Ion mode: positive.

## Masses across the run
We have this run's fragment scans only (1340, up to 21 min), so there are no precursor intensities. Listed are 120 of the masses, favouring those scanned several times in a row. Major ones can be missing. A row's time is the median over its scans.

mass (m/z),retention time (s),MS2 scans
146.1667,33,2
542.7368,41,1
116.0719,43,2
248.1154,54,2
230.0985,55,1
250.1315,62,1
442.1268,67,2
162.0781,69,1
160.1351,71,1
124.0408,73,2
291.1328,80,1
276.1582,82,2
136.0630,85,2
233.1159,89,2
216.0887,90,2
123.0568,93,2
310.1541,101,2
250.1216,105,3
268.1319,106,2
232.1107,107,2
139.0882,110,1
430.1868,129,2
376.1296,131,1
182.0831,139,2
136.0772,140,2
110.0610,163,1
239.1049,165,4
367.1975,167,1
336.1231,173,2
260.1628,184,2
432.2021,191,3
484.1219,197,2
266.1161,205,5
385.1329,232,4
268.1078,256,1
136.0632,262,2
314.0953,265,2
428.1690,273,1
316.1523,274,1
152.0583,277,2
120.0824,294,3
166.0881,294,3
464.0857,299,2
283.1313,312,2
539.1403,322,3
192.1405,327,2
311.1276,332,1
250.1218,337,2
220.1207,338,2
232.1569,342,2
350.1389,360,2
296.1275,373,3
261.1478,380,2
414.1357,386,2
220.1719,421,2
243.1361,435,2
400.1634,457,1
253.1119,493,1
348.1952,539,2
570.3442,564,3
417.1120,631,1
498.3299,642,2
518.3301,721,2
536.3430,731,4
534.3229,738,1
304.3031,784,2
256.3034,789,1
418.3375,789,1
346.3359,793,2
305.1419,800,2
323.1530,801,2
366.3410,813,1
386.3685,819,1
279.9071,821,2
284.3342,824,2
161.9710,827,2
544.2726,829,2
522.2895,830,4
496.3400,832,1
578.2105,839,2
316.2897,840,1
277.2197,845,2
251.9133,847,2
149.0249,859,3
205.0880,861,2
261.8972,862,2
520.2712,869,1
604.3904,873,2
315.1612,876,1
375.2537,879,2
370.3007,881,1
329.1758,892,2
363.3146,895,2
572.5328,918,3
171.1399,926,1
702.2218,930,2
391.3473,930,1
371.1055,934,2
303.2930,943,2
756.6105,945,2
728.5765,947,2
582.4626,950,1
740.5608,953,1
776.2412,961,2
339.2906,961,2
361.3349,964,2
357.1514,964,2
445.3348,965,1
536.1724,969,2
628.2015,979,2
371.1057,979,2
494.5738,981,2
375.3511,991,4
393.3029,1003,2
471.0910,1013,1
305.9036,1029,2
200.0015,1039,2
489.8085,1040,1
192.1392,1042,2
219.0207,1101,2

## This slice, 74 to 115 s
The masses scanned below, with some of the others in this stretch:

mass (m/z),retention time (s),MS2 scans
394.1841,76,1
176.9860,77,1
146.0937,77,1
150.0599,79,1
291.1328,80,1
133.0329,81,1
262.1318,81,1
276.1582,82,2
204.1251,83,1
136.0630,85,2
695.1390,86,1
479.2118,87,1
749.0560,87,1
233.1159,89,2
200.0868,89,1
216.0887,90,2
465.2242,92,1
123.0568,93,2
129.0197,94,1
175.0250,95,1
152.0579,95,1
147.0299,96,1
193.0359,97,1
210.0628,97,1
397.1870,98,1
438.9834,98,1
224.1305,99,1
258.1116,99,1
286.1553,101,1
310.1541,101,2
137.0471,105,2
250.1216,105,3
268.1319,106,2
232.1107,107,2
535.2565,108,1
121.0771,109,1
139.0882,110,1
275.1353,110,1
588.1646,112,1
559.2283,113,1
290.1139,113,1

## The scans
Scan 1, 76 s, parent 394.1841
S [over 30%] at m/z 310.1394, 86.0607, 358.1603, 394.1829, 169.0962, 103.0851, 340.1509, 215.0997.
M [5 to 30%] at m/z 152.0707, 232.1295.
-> Precursor loses 2 H2O to 358.1603, 3 H2O to 340.1509, C6H10O5 to 232.1295. Small ions: 103.0851 C4H11N2O+, 86.0607 C4H8NO+. Ranked ion formulas (unconfirmed): C19H28N3O4S+ 0.10. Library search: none.

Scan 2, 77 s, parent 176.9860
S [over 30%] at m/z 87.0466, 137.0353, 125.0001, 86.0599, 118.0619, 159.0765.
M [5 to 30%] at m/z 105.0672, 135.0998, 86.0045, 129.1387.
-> Formula: undetermined. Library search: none.

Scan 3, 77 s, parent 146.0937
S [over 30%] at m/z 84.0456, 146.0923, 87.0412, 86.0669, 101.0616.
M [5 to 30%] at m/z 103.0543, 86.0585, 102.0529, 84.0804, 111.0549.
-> C5H12N3O2+; most likely C5H11N3O2 as [M+H]+. No structure assigned. Estimated probability 0.75.
Candidates for C5H11N3O2 [M+H]+, with the chance of each:
34% 4-guanidinobutanoic acid, NC(N)=NCCCC(=O)O
66% none of these
Peaks:
m/z 146.0923 C5H12N3O2+ (precursor)
m/z 111.0549 C5H7N2O+ loss of H2O + NH3
m/z 86.0585 C4H8NO+ loss of CH4N2O
m/z 84.0456 C4H6NO+ loss of CH6N2O

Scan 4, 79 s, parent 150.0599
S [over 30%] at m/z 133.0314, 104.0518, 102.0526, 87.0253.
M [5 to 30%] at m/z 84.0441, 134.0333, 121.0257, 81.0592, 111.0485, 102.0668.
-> C5H12NO2S+; most likely C5H11NO2S as [M+H]+. No structure assigned. A better scan would help confirm this. Estimated probability 0.93.
Candidates for C5H11NO2S [M+H]+, with the chance of each:
32% Methionine, CSCCC(N)C(=O)O
68% none of these
Peaks:
m/z 133.0314 C5H9O2S+ loss of NH3
m/z 104.0518 C4H10NS+ loss of CH2O2
m/z 87.0253 C4H7S+ loss of CH5NO2
m/z 84.0441 C4H6NO+

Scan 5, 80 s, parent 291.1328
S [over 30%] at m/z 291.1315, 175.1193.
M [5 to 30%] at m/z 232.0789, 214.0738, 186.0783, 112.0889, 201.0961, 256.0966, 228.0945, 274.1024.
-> C10H19N4O6+; most likely C10H18N4O6 as [M+H]+. No structure assigned. Estimated probability 0.83. Class: Carboxylic acids and derivatives.
Candidates for C10H18N4O6 [M+H]+, with the chance of each:
38% NC(N)=NCCCC(NC(CC(=O)O)C(=O)O)C(=O)O
7% N=C(N)NCCCC(NC(=O)CC(O)C(=O)O)C(=O)O
5% N2-(3-Carboxy-2-hydroxy-1-oxopropyl)arginine, N=C(N)NCCCC(NC(=O)C(O)CC(=O)O)C(=O)O
50% none of these
Peaks:
m/z 291.1315 C10H19N4O6+ (precursor)
m/z 274.1024 C10H16N3O6+ loss of NH3
m/z 201.0961 C7H13N4O3+ loss of C3H6O3
m/z 186.0783 C8H12NO4+ loss of C2H7N3O2
m/z 175.1193 C6H15N4O2+ loss of C4H4O4

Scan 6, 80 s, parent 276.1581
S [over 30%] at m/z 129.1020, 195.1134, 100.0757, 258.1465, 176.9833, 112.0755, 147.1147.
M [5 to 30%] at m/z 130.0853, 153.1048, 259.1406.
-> C11H22N3O5+; most likely C11H21N3O5 as [M+H]+. No structure assigned. Estimated probability 0.83.
Candidates for C11H21N3O5 [M+H]+, with the chance of each:
9% NC(CCCCNC(=O)CCC(N)C(=O)O)C(=O)O
9% H-Glu-Lys-OH, NCCCCC(NC(=O)C(N)CCC(=O)O)C(=O)O
82% none of these
Peaks:
m/z 258.1465 C11H20N3O4+ loss of H2O
m/z 195.1134 C10H15N2O2+
m/z 147.1147 C6H15N2O2+ loss of C5H7NO3
m/z 130.0853 C6H12NO2+ loss of C5H10N2O3
m/z 129.1020 C6H13N2O+ loss of C5H9NO4
m/z 112.0755 C6H10NO+ loss of C5H12N2O4
m/z 100.0757 C5H10NO+ loss of C6H12N2O4

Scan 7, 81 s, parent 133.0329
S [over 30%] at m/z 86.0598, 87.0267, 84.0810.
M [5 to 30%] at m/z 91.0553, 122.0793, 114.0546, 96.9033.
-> Appears at about the same time as scan 4, and together they fit one molecule, C5H11NO2S, as [M+H]+ there and [M+H-NH3]+ here. Without that clue: Precursor loses CH2O2 to 87.0267. Formula: undetermined. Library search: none.

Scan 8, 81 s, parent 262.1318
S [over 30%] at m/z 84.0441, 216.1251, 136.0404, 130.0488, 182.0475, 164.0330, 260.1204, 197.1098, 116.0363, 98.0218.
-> Precursor loses CH2O2 to 216.1251. Formula: undetermined. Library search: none.

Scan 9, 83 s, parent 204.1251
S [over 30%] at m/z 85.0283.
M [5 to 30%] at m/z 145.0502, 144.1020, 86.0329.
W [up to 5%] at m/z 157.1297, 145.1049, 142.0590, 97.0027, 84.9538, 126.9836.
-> Composition C9H18NO4+; not identified further. A better scan would help confirm this. Estimated probability 0.98.
Peaks:
m/z 145.0502 C6H9O4+ loss of C3H9N
m/z 144.1020 C7H14NO2+ loss of C2H4O2
m/z 85.0283 C4H5O2+ loss of C5H13NO2

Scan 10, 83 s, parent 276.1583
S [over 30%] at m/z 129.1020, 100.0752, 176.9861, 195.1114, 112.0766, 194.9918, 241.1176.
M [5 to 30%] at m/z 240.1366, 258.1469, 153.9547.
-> Ion formula probably C11H22N3O5+. Estimated probability 0.67.
Peaks:
m/z 258.1469 C11H20N3O4+ loss of H2O
m/z 241.1176 C11H17N2O4+ loss of H2O + NH3
m/z 240.1366 C11H18N3O3+ loss of 2 H2O
m/z 195.1114 C10H15N2O2+
m/z 129.1020 C6H13N2O+ loss of C5H9NO4
m/z 112.0766 C6H10NO+ loss of C5H12N2O4
m/z 100.0752 C5H10NO+ loss of C6H12N2O4

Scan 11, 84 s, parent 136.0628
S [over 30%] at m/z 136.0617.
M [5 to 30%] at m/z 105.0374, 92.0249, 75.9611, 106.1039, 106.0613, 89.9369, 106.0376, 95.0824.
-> Ion formula probably C5H6N5+. A better scan would help confirm this.

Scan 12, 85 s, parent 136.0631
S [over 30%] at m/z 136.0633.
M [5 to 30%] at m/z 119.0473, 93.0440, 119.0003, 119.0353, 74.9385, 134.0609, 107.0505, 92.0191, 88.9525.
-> Ion formula probably C5H6N5+.

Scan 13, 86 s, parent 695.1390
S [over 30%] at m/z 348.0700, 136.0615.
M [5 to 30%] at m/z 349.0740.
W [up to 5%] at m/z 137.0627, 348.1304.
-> Composition C20H29N10O14P2+; not identified further. Estimated probability 0.98.

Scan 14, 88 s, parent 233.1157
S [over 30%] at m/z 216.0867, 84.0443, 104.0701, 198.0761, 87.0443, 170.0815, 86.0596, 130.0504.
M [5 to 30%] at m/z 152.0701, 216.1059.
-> Tentatively gamma-Glutamyl-GABA, NC(CCC(=O)NCCCC(=O)O)C(=O)O (C9H16N2O5, [M+H]+). Estimated probability 0.63. Class: Carboxylic acids and derivatives.
Candidates for C9H16N2O5 [M+H]+, with the chance of each:
63% gamma-Glutamyl-GABA, NC(CCC(=O)NCCCC(=O)O)C(=O)O
37% none of these
Peaks:
m/z 216.0867 C9H14NO5+ loss of NH3
m/z 198.0761 C9H12NO4+ loss of H2O + NH3
m/z 170.0815 C8H12NO3+ loss of CH5NO2
m/z 152.0701 C8H10NO2+
m/z 130.0504 C5H8NO3+ loss of C4H9NO2
m/z 104.0701 C4H10NO2+ loss of C5H7NO3
m/z 87.0443 C4H7O2+ loss of C5H10N2O3
m/z 86.0596 C4H8NO+ loss of C5H9NO4
m/z 84.0443 C4H6NO+ loss of C5H11NO4

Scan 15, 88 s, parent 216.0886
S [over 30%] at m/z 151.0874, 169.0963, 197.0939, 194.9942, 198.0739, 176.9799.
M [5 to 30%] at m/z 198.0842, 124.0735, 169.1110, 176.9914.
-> Appears at about the same time as scan 14, and together they fit one molecule, C9H16N2O5, as [M+H]+ there and [M+H-NH3]+ here. So this ion is probably C9H14NO5+.

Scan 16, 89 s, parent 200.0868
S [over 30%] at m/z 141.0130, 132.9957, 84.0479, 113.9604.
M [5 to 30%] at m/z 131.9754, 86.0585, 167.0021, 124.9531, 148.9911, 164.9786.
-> Precursor loses C3H9N to 141.0130. Small ions: 86.0585 C4H8NO+. Formula: undetermined. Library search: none.

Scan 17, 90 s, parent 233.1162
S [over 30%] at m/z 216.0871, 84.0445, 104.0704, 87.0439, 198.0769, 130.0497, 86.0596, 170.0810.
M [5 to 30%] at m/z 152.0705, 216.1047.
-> Composition C9H17N2O5+; not identified further. Estimated probability 1.00.
Peaks:
m/z 216.0871 C9H14NO5+ loss of NH3
m/z 198.0769 C9H12NO4+ loss of H2O + NH3
m/z 170.0810 C8H12NO3+ loss of CH5NO2
m/z 152.0705 C8H10NO2+
m/z 130.0497 C5H8NO3+ loss of C4H9NO2
m/z 104.0704 C4H10NO2+ loss of C5H7NO3
m/z 87.0439 C4H7O2+ loss of C5H10N2O3
m/z 86.0596 C4H8NO+ loss of C5H9NO4
m/z 84.0445 C4H6NO+ loss of C5H11NO4

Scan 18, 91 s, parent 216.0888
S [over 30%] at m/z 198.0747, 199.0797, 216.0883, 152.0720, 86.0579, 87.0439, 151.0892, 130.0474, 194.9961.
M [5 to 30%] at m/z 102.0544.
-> Comes out with scan 14, and together they fit one molecule, C9H16N2O5, as [M+H]+ there and [M+H-NH3]+ here. That would make the ion C9H14NO5+.

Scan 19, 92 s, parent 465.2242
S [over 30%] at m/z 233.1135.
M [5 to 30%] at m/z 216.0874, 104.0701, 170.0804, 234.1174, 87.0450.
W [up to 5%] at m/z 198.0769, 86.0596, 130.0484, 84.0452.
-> Elutes with scan 14, and together they fit one molecule, C9H16N2O5, as [M+H]+ there and [2M+H]+ here. So this ion is probably C18H33N4O10+.
Peaks:
m/z 233.1135 C9H17N2O5+
m/z 216.0874 C9H14NO5+
m/z 198.0769 C9H12NO4+
m/z 170.0804 C8H12NO3+
m/z 104.0701 C4H10NO2+
m/z 87.0450 C4H7O2+

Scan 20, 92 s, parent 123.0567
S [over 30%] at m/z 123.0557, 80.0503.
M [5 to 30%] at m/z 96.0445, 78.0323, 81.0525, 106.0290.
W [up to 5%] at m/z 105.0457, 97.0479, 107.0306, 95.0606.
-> [M+H]+ of C6H6N2O: Nicotinamide, NC(=O)c1cccnc1. Estimated probability 0.90.
Candidates for C6H6N2O [M+H]+, with the chance of each:
90% Nicotinamide, NC(=O)c1cccnc1
10% none of these
Peaks:
m/z 123.0557 C6H7N2O+ (precursor)
m/z 106.0290 C6H4NO+ loss of NH3
m/z 105.0457 C6H5N2+ loss of H2O
m/z 96.0445 C5H6NO+ loss of HCN
m/z 80.0503 C5H6N+ loss of HNCO
m/z 78.0323 C5H4N+ loss of CH3NO

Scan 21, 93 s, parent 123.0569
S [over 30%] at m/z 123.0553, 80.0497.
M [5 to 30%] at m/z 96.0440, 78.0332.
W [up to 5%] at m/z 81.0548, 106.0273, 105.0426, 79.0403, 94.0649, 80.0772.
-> [M+H]+ of C6H6N2O: Nicotinamide, NC(=O)c1cccnc1. Estimated probability 0.91.
Candidates for C6H6N2O [M+H]+, with the chance of each:
91% Nicotinamide, NC(=O)c1cccnc1
9% none of these
Peaks:
m/z 123.0553 C6H7N2O+ (precursor)
m/z 106.0273 C6H4NO+ loss of NH3
m/z 96.0440 C5H6NO+ loss of HCN
m/z 80.0497 C5H6N+ loss of HNCO
m/z 78.0332 C5H4N+ loss of CH3NO

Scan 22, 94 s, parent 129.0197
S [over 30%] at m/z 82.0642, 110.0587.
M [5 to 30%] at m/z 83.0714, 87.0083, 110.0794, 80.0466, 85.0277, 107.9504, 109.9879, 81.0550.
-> Ion formula probably C5H5O4+. Possibly formed in the source. Much of the strong signal is not assigned to this ion.

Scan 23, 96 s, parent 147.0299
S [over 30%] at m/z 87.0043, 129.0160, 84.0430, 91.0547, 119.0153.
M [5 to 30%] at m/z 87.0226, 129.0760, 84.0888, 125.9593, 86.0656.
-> Formula: undetermined. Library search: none.

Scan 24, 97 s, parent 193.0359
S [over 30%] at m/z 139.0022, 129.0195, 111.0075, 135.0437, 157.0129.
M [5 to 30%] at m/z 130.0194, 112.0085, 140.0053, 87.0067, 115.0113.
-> Tentatively Citric acid, O=C(O)CC(O)(CC(=O)O)C(=O)O (C6H8O7, [M+H]+). Estimated probability 0.57.
Candidates for C6H8O7 [M+H]+, with the chance of each:
57% Citric acid, O=C(O)CC(O)(CC(=O)O)C(=O)O
43% none of these
Peaks:
m/z 157.0129 C6H5O5+ loss of 2 H2O
m/z 129.0195 C5H5O4+ loss of CH2O2 + H2O
m/z 111.0075 C5H3O3+
m/z 87.0067 C3H3O3+ loss of C3H6O4

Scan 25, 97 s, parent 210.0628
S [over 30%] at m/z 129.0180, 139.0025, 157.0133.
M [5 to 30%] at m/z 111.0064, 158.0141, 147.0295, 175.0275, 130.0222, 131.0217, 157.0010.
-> Comes out with scan 24, and the two masses fit one molecule, C6H8O7, as [M+H]+ there and [M+NH4]+ here. Likely Citric acid, O=C(O)CC(O)(CC(=O)O)C(=O)O (C6H8O7, [M+NH4]+). Estimated probability 0.88.
Candidates for C6H8O7 [M+NH4]+, with the chance of each:
88% Citric acid, O=C(O)CC(O)(CC(=O)O)C(=O)O
12% none of these
Peaks:
m/z 157.0133 C6H5O5+ loss of 2 H2O + NH3
m/z 147.0295 C5H7O5+ loss of CH5NO2
m/z 129.0180 C5H5O4+
m/z 111.0064 C5H3O3+

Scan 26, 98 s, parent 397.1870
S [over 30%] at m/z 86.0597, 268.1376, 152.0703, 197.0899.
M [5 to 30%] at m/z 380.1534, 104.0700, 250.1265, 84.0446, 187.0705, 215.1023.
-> Small ions: 104.0700 C4H10NO2+, 86.0597 C4H8NO+. Formula: undetermined. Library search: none.

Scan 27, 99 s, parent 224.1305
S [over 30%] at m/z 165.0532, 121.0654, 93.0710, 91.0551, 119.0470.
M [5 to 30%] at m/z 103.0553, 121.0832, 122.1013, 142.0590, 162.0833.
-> Ranked ion formulas (unconfirmed): C12H18NO3+ 0.61. Top candidate: [M+H]+ of C12H17NO3. Under C12H18NO3+: assigned product ions: 165.0532 C9H9O3+, 121.0654 C8H9O+, 103.0553 C8H7+, 93.0710 C7H9+, 91.0551 C7H7+. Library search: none.

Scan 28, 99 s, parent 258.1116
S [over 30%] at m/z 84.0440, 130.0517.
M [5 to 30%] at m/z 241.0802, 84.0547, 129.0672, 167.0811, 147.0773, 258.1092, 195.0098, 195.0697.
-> Ion formula probably C10H16N3O5+. Estimated probability 0.60.
Peaks:
m/z 258.1092 C10H16N3O5+ (precursor)
m/z 241.0802 C10H13N2O5+ loss of NH3
m/z 167.0811 C8H11N2O2+ loss of C2H5NO3
m/z 147.0773 C5H11N2O3+ loss of C5H5NO2
m/z 130.0517 C5H8NO3+ loss of C5H8N2O2
m/z 129.0672 C5H9N2O2+ loss of C5H7NO3
m/z 84.0547 C3H6N3+ loss of C7H10O5
m/z 84.0440 C4H6NO+ loss of C6H10N2O4

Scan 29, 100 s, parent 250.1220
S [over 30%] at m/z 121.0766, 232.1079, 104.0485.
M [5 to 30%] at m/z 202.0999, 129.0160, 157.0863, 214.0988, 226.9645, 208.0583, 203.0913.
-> Ion formula probably C12H16N3O3+. Estimated probability 0.58.
Candidates for C12H17N3O4 [M+H-H2O]+, with the chance of each:
44% Agaritine, NC(CCC(=O)NNc1ccc(CO)cc1)C(=O)O
56% none of these
Peaks:
m/z 232.1079 C12H14N3O2+ loss of H2O
m/z 214.0988 C12H12N3O+ loss of 2 H2O
m/z 202.0999 C11H12N3O+ loss of CH4O2
m/z 157.0863 C8H13O3+ loss of C4H3N3
m/z 121.0766 C7H9N2+ loss of C5H7NO3
m/z 104.0485 C7H6N+ loss of C5H10N2O3

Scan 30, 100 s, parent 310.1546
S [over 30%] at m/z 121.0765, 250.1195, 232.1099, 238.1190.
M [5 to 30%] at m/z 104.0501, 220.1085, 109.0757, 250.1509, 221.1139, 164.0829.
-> Small ions: 104.0501 C7H6N+. Formula: undetermined. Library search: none.

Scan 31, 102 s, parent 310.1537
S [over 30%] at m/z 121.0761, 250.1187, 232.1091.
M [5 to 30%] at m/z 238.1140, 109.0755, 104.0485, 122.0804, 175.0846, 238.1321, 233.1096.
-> Formula: undetermined. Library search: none.

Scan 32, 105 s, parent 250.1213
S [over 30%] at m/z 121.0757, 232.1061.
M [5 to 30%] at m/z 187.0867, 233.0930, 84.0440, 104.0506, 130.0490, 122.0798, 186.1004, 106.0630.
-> Ion formula probably C12H16N3O3+. Estimated probability 0.78.
Peaks:
m/z 233.0930 C12H13N2O3+ loss of NH3
m/z 232.1061 C12H14N3O2+ loss of H2O
m/z 187.0867 C11H11N2O+ loss of CH5NO2
m/z 130.0490 C5H8NO3+ loss of C7H8N2
m/z 121.0757 C7H9N2+ loss of C5H7NO3
m/z 104.0506 C7H6N+ loss of C5H10N2O3
m/z 84.0440 C4H6NO+ loss of C8H10N2O2

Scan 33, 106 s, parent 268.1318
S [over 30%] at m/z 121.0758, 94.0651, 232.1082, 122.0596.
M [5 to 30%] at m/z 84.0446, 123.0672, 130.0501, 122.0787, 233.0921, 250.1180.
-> Tentatively Agaritine, NC(CCC(=O)NNc1ccc(CO)cc1)C(=O)O (C12H17N3O4, [M+H]+). Estimated probability 0.51.
Candidates for C12H17N3O4 [M+H]+, with the chance of each:
51% Agaritine, NC(CCC(=O)NNc1ccc(CO)cc1)C(=O)O
49% none of these
Peaks:
m/z 250.1180 C12H16N3O3+ loss of H2O
m/z 233.0921 C12H13N2O3+ loss of H2O + NH3
m/z 232.1082 C12H14N3O2+ loss of 2 H2O
m/z 130.0501 C5H8NO3+ loss of C7H10N2O
m/z 122.0596 C7H8NO+ loss of C5H10N2O3
m/z 121.0758 C7H9N2+ loss of C5H9NO4
m/z 94.0651 C6H8N+ loss of C6H10N2O4
m/z 84.0446 C4H6NO+ loss of C8H12N2O3

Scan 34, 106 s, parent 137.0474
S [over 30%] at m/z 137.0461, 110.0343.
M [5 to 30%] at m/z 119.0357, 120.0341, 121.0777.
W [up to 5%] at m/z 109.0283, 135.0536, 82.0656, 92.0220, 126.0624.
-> C5H5N4O+; most likely C5H4N4O as [M+H]+. No structure assigned. Estimated probability 0.97.
Candidates for C5H4N4O [M+H]+, with the chance of each:
43% Allopurinol, Oc1ncnc2n[nH]cc12
19% Hypoxanthine, Oc1ncnc2nc[nH]c12
7% 9-hydroxypurine, On1cnc2cncnc21
31% none of these
Peaks:
m/z 137.0461 C5H5N4O+ (precursor)
m/z 119.0357 C5H3N4+ loss of H2O
m/z 110.0343 C4H4N3O+ loss of HCN

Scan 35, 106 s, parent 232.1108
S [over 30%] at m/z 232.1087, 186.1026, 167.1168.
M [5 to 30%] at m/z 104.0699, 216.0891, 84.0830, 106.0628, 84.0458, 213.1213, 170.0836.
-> Ion formula probably C12H14N3O2+. A better scan would help confirm this.

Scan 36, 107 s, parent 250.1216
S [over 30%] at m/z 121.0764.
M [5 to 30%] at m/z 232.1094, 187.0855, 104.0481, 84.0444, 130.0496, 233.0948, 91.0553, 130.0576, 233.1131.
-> Elutes with scan 33, and together they fit one molecule, C12H17N3O4, as [M+H]+ there and [M+H-H2O]+ here. That would make the ion C12H16N3O3+.
Peaks:
m/z 233.0948 C12H13N2O3+ loss of NH3
m/z 232.1094 C12H14N3O2+ loss of H2O
m/z 187.0855 C11H11N2O+ loss of CH5NO2
m/z 130.0496 C5H8NO3+ loss of C7H8N2
m/z 121.0764 C7H9N2+ loss of C5H7NO3
m/z 104.0481 C7H6N+ loss of C5H10N2O3
m/z 91.0553 C7H7+ loss of C5H9N3O3
m/z 84.0444 C4H6NO+ loss of C8H10N2O2

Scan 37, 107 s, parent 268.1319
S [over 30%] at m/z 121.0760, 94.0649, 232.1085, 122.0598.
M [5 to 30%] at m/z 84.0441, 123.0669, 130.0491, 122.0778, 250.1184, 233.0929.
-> Ion formula probably C12H18N3O4+. Another ion of the same compound would help confirm this. Estimated probability 0.77.
Peaks:
m/z 250.1184 C12H16N3O3+ loss of H2O
m/z 233.0929 C12H13N2O3+ loss of H2O + NH3
m/z 232.1085 C12H14N3O2+ loss of 2 H2O
m/z 130.0491 C5H8NO3+ loss of C7H10N2O
m/z 123.0669 C4H11O4+ loss of C8H7N3
m/z 122.0598 C7H8NO+ loss of C5H10N2O3
m/z 121.0760 C7H9N2+ loss of C5H9NO4
m/z 94.0649 C6H8N+ loss of C6H10N2O4
m/z 84.0441 C4H6NO+ loss of C8H12N2O3

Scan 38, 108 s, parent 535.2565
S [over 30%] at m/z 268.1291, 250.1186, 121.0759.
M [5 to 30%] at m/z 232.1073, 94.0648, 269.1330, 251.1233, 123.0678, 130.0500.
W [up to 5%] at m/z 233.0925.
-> Comes out with scan 33, and together they fit one molecule, C12H17N3O4, as [M+H]+ there and [2M+H]+ here. That would make the ion C24H35N6O8+.
Peaks:
m/z 268.1291 C12H18N3O4+
m/z 250.1186 C12H16N3O3+
m/z 233.0925 C12H13N2O3+
m/z 232.1073 C12H14N3O2+
m/z 130.0500 C5H8NO3+
m/z 121.0759 C7H9N2+
m/z 94.0648 C6H8N+

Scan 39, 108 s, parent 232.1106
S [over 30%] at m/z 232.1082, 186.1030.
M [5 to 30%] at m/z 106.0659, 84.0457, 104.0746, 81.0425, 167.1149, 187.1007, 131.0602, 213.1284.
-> Ion formula probably C12H14N3O2+. Estimated probability 0.81.
Peaks:
m/z 232.1082 C12H14N3O2+ (precursor)
m/z 186.1030 C11H12N3+ loss of CH2O2
m/z 131.0602 C8H7N2+ loss of C4H7NO2
m/z 106.0659 C7H8N+ loss of C5H6N2O2
m/z 84.0457 C4H6NO+ loss of C8H8N2O

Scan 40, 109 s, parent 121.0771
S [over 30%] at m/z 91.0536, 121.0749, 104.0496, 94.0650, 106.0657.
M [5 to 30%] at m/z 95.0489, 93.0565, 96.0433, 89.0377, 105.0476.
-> C7H9N2+; most likely C7H8N2 as [M+H]+. No structure assigned.

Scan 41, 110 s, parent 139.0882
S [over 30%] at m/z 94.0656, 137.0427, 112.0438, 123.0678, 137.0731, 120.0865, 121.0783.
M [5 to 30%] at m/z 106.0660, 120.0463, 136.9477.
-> Ion formula probably C7H11N2O+. Much of the strong signal is not assigned to this ion.

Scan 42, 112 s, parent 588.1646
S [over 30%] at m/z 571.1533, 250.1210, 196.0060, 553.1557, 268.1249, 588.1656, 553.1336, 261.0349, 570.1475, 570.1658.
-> Precursor loses H2O to 570.1475. Formula: undetermined. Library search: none.

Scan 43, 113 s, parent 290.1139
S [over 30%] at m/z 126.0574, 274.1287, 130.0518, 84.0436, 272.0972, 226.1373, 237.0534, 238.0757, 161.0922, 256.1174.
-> Formula: undetermined. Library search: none.

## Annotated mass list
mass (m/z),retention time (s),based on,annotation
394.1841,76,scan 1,unknown
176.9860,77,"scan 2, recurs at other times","unknown (perhaps background, or a peak's tail)"
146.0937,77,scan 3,probably C5H11N3O2 [M+H]+
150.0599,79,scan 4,probably C5H11NO2S [M+H]+
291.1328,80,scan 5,probably C10H18N4O6 [M+H]+
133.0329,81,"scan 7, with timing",probably [M+H-NH3]+ of the molecule that gives 150.0599 (C5H11NO2S)
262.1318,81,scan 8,unknown
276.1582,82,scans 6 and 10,probably C11H21N3O5 [M+H]+
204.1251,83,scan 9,probably C9H18NO4+
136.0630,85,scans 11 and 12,tentatively C5H6N5+
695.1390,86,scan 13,C20H29N10O14P2+
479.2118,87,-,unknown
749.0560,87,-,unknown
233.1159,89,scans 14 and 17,"tentatively gamma-Glutamyl-GABA, C9H16N2O5 [M+H]+"
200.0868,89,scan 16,unknown
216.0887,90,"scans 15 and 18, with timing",probably [M+H-NH3]+ of the molecule that gives 233.1159 (tentatively gamma-Glutamyl-GABA)
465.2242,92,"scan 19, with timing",probably [2M+H]+ of the molecule that gives 233.1159 (tentatively gamma-Glutamyl-GABA)
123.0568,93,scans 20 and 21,"Nicotinamide, C6H6N2O [M+H]+"
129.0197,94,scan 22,tentatively C5H5O4+ (the spectrum may be mixed)
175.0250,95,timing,probably [M+H-H2O]+ of the molecule that gives 210.0628 (likely Citric acid)
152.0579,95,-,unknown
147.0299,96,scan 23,unknown
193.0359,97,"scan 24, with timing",probably [M+H]+ of the molecule that gives 210.0628 (likely Citric acid)
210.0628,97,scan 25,"likely Citric acid, C6H8O7 [M+NH4]+"
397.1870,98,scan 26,unknown
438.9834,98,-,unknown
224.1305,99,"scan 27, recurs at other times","unknown (perhaps background, or a peak's tail)"
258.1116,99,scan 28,tentatively C10H16N3O5+
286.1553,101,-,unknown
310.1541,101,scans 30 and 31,unknown
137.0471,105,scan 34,probably C5H4N4O [M+H]+
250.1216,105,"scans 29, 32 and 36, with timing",probably [M+H-H2O]+ of the molecule that gives 268.1319 (tentatively Agaritine)
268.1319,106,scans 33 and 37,"tentatively Agaritine, C12H17N3O4 [M+H]+"
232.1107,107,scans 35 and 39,tentatively C12H14N3O2+
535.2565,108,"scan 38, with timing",probably [2M+H]+ of the molecule that gives 268.1319 (tentatively Agaritine)
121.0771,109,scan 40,probably C7H8N2 [M+H]+
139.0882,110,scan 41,tentatively C7H11N2O+ (the spectrum may be mixed)
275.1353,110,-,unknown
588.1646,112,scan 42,unknown
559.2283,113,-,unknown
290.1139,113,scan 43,unknown

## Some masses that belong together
- At 79 s, 2 masses probably come from one molecule, C5H11NO2S: 150.0599 [M+H]+ and 133.0329 [M+H-NH3]+.
- At 89 s, 3 masses probably come from one molecule, tentatively gamma-Glutamyl-GABA (C9H16N2O5): 233.1159 [M+H]+, 465.2242 [2M+H]+ and 216.0887 [M+H-NH3]+.
- At 97 s, 3 masses probably come from one molecule, likely Citric acid (C6H8O7): 210.0628 [M+NH4]+, 193.0359 [M+H]+ and 175.0250 [M+H-H2O]+.
- At 106 s, 3 masses probably come from one molecule, tentatively Agaritine (C12H17N3O4): 268.1319 [M+H]+, 250.1216 [M+H-H2O]+ and 535.2565 [2M+H]+.